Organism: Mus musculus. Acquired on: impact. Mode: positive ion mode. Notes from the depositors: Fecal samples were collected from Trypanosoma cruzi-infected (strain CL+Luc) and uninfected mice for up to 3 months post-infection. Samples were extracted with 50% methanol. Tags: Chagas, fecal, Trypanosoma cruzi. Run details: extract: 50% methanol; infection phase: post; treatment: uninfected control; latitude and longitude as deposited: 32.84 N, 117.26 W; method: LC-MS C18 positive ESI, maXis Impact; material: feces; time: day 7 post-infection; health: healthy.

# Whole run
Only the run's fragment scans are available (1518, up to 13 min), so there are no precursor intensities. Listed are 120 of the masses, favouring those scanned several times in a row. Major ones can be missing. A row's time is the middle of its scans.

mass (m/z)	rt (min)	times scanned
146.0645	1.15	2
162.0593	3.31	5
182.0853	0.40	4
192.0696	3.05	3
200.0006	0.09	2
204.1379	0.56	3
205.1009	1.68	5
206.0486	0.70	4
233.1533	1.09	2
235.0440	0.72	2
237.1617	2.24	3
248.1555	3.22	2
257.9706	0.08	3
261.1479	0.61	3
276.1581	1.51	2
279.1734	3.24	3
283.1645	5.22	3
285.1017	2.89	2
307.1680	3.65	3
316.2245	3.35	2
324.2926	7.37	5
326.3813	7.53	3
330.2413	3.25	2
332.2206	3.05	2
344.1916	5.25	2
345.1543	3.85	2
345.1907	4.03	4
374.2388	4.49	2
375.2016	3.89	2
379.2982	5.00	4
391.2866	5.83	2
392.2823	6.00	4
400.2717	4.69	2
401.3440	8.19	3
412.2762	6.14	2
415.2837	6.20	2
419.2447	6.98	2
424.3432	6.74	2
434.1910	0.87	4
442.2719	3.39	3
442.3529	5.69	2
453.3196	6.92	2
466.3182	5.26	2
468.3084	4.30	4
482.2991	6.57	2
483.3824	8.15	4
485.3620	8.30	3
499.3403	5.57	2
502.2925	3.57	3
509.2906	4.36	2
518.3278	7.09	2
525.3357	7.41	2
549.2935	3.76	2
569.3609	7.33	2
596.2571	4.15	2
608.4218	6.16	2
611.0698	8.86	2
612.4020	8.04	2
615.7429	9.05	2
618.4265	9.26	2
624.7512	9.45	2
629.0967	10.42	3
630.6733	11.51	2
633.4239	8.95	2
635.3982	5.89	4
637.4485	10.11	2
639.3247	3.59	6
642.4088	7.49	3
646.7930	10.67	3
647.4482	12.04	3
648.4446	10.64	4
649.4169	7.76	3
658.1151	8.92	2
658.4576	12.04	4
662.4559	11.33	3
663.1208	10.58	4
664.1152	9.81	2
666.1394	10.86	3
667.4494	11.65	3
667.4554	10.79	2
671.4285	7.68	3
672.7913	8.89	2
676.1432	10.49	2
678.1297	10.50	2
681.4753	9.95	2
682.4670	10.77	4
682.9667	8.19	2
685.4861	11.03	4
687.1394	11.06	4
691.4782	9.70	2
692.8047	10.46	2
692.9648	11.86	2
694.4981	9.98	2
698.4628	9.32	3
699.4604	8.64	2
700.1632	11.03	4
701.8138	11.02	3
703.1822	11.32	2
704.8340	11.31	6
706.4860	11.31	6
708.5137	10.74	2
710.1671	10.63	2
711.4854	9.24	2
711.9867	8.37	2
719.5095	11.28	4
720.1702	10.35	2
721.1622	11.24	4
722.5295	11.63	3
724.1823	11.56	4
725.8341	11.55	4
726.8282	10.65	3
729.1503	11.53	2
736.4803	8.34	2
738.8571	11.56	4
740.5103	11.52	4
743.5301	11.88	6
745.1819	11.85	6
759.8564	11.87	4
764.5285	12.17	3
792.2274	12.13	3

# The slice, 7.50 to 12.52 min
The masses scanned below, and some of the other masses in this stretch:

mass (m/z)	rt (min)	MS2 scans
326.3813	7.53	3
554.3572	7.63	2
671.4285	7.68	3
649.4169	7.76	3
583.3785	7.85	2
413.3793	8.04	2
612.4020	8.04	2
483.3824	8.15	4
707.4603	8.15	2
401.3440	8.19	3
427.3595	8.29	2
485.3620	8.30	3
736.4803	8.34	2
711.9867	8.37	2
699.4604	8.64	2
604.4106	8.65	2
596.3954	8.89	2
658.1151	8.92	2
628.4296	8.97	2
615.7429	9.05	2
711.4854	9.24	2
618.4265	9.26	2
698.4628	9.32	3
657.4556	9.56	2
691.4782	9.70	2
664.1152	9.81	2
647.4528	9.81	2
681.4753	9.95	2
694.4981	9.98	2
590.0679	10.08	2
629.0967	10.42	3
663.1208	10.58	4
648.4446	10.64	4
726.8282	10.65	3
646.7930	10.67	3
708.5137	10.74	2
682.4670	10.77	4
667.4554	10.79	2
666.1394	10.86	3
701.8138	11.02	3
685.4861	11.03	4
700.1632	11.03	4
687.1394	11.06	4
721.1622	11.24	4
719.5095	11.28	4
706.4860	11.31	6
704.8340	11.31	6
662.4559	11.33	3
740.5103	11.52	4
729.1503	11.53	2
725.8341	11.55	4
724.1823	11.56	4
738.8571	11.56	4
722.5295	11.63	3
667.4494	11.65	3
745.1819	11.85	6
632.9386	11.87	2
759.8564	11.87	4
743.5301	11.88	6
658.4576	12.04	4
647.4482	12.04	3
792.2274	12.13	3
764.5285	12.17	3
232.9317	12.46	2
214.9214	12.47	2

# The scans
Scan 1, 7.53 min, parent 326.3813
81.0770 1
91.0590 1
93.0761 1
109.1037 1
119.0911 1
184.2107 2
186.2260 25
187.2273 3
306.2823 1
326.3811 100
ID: The ion is C22H48N+. A better scan would help confirm this.

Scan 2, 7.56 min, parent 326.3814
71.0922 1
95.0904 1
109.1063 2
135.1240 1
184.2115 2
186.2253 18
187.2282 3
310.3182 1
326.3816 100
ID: Tentative composition C22H48N+. A better scan would help confirm this.

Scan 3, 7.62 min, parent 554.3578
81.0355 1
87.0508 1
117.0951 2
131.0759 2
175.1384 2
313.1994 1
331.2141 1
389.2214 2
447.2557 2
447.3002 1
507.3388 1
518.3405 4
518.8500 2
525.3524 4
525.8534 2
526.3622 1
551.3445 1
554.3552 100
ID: Losses from the precursor: CO to 526.3622, 2 H2O to 518.3405.

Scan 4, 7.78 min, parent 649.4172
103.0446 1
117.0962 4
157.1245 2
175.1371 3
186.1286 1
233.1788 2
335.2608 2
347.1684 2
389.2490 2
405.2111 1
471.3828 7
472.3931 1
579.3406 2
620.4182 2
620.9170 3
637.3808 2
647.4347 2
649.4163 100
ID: By mass alone: 157.1245 C9H17O2+.

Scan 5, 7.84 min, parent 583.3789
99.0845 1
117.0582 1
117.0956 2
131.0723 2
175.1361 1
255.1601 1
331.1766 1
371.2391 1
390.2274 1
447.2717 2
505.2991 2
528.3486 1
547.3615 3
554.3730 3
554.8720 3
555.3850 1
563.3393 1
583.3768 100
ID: Losses from the precursor: CO to 555.3850, 2 H2O to 547.3615.

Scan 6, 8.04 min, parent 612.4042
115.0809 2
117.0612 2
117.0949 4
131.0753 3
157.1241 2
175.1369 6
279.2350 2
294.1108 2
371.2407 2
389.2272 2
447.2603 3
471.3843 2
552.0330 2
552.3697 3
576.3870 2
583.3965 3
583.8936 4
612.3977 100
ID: Losses from the precursor: 2 H2O to 576.3870, C2H8NO4P to 471.3843. By mass alone: 157.1241 C9H17O2+.

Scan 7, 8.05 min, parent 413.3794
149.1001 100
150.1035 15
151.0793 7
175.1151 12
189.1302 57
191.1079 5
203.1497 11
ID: Tentative composition C29H49O+. A better scan would help confirm this. Much of the strong signal is not assigned to this ion.

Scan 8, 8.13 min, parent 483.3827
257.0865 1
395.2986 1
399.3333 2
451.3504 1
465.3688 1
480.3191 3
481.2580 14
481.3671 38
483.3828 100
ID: Tentative composition C30H52NaO3+. A better scan would help confirm this.

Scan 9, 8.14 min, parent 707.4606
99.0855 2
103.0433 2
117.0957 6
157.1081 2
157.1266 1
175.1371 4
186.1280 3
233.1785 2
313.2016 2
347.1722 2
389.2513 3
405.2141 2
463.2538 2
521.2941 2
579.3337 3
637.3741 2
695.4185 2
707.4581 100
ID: Tentative composition C34H68NaO13+. A better scan would help confirm this.

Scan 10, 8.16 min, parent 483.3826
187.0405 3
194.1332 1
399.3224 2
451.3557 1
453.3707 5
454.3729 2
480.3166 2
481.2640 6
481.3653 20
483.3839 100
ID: Tentative composition C30H52NaO3+. A better scan would help confirm this.

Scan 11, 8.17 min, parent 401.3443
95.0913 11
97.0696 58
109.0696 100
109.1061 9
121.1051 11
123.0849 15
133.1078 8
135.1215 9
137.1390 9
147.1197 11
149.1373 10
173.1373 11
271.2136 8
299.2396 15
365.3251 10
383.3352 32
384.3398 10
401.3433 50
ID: Ion C27H45O2+, likely [M+H]+ of C27H44O2; structure open. Much of the strong signal is not assigned to this ion.

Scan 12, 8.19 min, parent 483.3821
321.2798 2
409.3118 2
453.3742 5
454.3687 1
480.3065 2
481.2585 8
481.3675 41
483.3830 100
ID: Tentative composition C30H52NaO3+. A better scan would help confirm this.

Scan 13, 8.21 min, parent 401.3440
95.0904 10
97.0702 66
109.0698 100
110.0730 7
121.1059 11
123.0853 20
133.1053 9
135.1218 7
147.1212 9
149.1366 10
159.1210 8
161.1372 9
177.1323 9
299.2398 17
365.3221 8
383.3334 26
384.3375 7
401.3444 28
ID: Ion C27H45O2+, likely [M+H]+ of C27H44O2; structure open. Much of the strong signal is not assigned to this ion.

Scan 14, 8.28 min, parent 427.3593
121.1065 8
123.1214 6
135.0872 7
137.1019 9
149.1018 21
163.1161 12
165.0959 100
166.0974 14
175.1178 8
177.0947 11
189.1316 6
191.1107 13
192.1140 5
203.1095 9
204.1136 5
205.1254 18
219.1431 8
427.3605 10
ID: Tentative composition C29H47O2+. A better scan would help confirm this. Much of the strong signal is not assigned to this ion.

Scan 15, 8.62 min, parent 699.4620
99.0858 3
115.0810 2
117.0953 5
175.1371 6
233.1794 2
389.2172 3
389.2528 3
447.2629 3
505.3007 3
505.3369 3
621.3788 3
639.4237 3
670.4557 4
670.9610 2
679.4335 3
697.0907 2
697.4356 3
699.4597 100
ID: No annotation.

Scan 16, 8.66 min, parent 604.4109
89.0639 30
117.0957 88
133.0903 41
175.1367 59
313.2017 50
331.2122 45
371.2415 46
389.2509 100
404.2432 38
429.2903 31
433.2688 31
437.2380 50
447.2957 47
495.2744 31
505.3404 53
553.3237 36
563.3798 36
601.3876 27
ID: Tentative composition C28H62NO10S+. This spectrum alone may not be enough to confirm it.

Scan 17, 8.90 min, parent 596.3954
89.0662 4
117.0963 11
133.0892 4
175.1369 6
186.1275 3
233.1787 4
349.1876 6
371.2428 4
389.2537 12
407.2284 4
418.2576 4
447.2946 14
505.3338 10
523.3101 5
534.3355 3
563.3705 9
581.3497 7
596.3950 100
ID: Losses from the precursor: C3H9NO2 to 505.3338.

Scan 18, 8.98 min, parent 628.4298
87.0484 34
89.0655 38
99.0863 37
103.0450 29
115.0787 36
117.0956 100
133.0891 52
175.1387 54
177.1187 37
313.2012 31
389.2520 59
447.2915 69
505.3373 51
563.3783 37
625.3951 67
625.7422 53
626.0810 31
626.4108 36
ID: Likely siloxane background ion. A better scan would help confirm this.

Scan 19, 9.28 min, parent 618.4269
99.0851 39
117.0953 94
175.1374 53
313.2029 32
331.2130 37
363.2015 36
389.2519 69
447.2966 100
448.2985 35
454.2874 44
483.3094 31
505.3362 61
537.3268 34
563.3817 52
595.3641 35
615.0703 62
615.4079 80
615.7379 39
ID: Unknown.

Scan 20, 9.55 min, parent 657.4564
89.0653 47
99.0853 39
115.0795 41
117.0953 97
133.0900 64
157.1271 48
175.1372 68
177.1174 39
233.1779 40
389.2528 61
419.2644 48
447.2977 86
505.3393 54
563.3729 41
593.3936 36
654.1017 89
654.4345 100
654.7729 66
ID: Tentative composition C34H66NaO10+. This spectrum alone may not be enough to confirm it. Much of the strong signal is not assigned to this ion.

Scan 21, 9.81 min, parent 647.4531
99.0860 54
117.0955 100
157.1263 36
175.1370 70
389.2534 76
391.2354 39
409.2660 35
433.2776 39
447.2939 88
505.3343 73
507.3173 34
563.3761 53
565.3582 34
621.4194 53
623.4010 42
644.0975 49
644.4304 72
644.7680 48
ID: Tentative composition C36H64NaO8+. This spectrum alone may not be enough to confirm it. Much of the strong signal is not assigned to this ion.

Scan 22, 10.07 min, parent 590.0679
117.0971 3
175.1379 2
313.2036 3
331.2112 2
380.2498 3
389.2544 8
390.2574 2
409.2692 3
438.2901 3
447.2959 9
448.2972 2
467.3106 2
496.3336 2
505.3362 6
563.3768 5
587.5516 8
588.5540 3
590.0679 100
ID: Likely inorganic or metal-containing ion. A better scan would help confirm this.

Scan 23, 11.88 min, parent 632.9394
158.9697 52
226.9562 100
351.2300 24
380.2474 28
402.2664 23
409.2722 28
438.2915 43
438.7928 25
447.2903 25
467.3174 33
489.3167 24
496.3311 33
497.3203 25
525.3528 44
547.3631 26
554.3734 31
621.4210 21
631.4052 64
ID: Likely inorganic or metal-containing ion. A better scan would help confirm this.

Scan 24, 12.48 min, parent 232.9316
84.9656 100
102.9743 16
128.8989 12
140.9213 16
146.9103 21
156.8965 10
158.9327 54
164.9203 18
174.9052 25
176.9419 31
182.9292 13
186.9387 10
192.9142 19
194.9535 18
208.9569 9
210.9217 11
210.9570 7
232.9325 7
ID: Likely inorganic or metal-containing ion.

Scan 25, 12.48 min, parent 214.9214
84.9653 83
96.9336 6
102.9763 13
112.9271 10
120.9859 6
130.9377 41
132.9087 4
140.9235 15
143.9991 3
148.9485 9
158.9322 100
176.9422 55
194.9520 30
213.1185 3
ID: Likely inorganic or metal-containing ion.

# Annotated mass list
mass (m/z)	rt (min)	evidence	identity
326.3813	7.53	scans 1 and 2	probably C22H48N+
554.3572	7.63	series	likely an ethoxylated polymer, in a series 44.026 Da apart in neutral mass
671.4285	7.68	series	likely an ethoxylated polymer, in a series 44.026 Da apart in neutral mass
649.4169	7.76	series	likely an ethoxylated polymer, in a series 44.026 Da apart in neutral mass
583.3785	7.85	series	likely an ethoxylated polymer, in a series 44.026 Da apart in neutral mass
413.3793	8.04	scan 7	tentatively C29H49O+ (the spectrum may be mixed)
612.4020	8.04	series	likely an ethoxylated polymer, in a series 44.026 Da apart in neutral mass
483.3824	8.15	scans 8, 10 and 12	tentatively C30H52NaO3+
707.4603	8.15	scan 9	tentatively C34H68NaO13+, in a PEG-type series, so probably a contaminant
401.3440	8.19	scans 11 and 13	probably C27H44O2 [M+H]+ (the spectrum may be mixed)
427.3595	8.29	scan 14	tentatively C29H47O2+ (the spectrum may be mixed)
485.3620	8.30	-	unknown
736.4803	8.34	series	likely an ethoxylated polymer, in a series 44.026 Da apart in neutral mass
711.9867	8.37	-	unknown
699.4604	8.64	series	likely an ethoxylated polymer, in a series 44.026 Da apart in neutral mass
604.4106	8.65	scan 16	tentatively C28H62NO10S+
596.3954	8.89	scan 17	unknown
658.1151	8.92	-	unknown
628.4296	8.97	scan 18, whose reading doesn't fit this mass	likely an ethoxylated polymer, in a series 44.026 Da apart in neutral mass
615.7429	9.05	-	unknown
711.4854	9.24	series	likely an ethoxylated polymer, in a series 44.026 Da apart in neutral mass
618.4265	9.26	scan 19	unknown
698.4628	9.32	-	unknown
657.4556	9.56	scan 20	tentatively C34H66NaO10+ (the spectrum may be mixed), in a PEG-type series, so probably a contaminant
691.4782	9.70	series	likely an ethoxylated polymer, in a series 44.026 Da apart in neutral mass
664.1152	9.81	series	likely an ethoxylated polymer, in a series 44.026 Da apart in neutral mass
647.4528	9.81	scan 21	tentatively C36H64NaO8+ (the spectrum may be mixed), in a PEG-type series, so probably a contaminant
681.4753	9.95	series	likely an ethoxylated polymer, in a series 44.026 Da apart in neutral mass
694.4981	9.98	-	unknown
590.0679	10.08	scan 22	probably an inorganic or metal-containing ion
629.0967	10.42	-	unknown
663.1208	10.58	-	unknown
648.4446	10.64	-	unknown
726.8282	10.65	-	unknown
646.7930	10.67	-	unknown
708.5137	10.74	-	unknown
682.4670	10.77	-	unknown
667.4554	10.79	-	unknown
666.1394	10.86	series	likely an ethoxylated polymer, in a series 44.026 Da apart in neutral mass
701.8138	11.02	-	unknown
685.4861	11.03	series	likely an ethoxylated polymer, in a series 44.026 Da apart in neutral mass
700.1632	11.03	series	likely an ethoxylated polymer, in a series 44.026 Da apart in neutral mass
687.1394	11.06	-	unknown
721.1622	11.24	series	likely an ethoxylated polymer, in a series 44.026 Da apart in neutral mass
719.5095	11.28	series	likely an ethoxylated polymer, in a series 44.026 Da apart in neutral mass
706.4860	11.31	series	likely an ethoxylated polymer, in a series 44.026 Da apart in neutral mass
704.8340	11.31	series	likely an ethoxylated polymer, in a series 44.026 Da apart in neutral mass
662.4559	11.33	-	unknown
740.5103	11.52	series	likely an ethoxylated polymer, in a series 44.026 Da apart in neutral mass
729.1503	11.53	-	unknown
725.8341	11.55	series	likely an ethoxylated polymer, in a series 44.026 Da apart in neutral mass
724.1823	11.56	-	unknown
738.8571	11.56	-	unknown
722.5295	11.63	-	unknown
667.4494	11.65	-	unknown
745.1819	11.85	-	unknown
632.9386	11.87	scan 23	probably an inorganic or metal-containing ion
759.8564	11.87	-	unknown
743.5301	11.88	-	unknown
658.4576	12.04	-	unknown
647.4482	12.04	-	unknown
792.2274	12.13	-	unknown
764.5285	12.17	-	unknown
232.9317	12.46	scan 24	probably an inorganic or metal-containing ion
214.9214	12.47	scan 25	probably an inorganic or metal-containing ion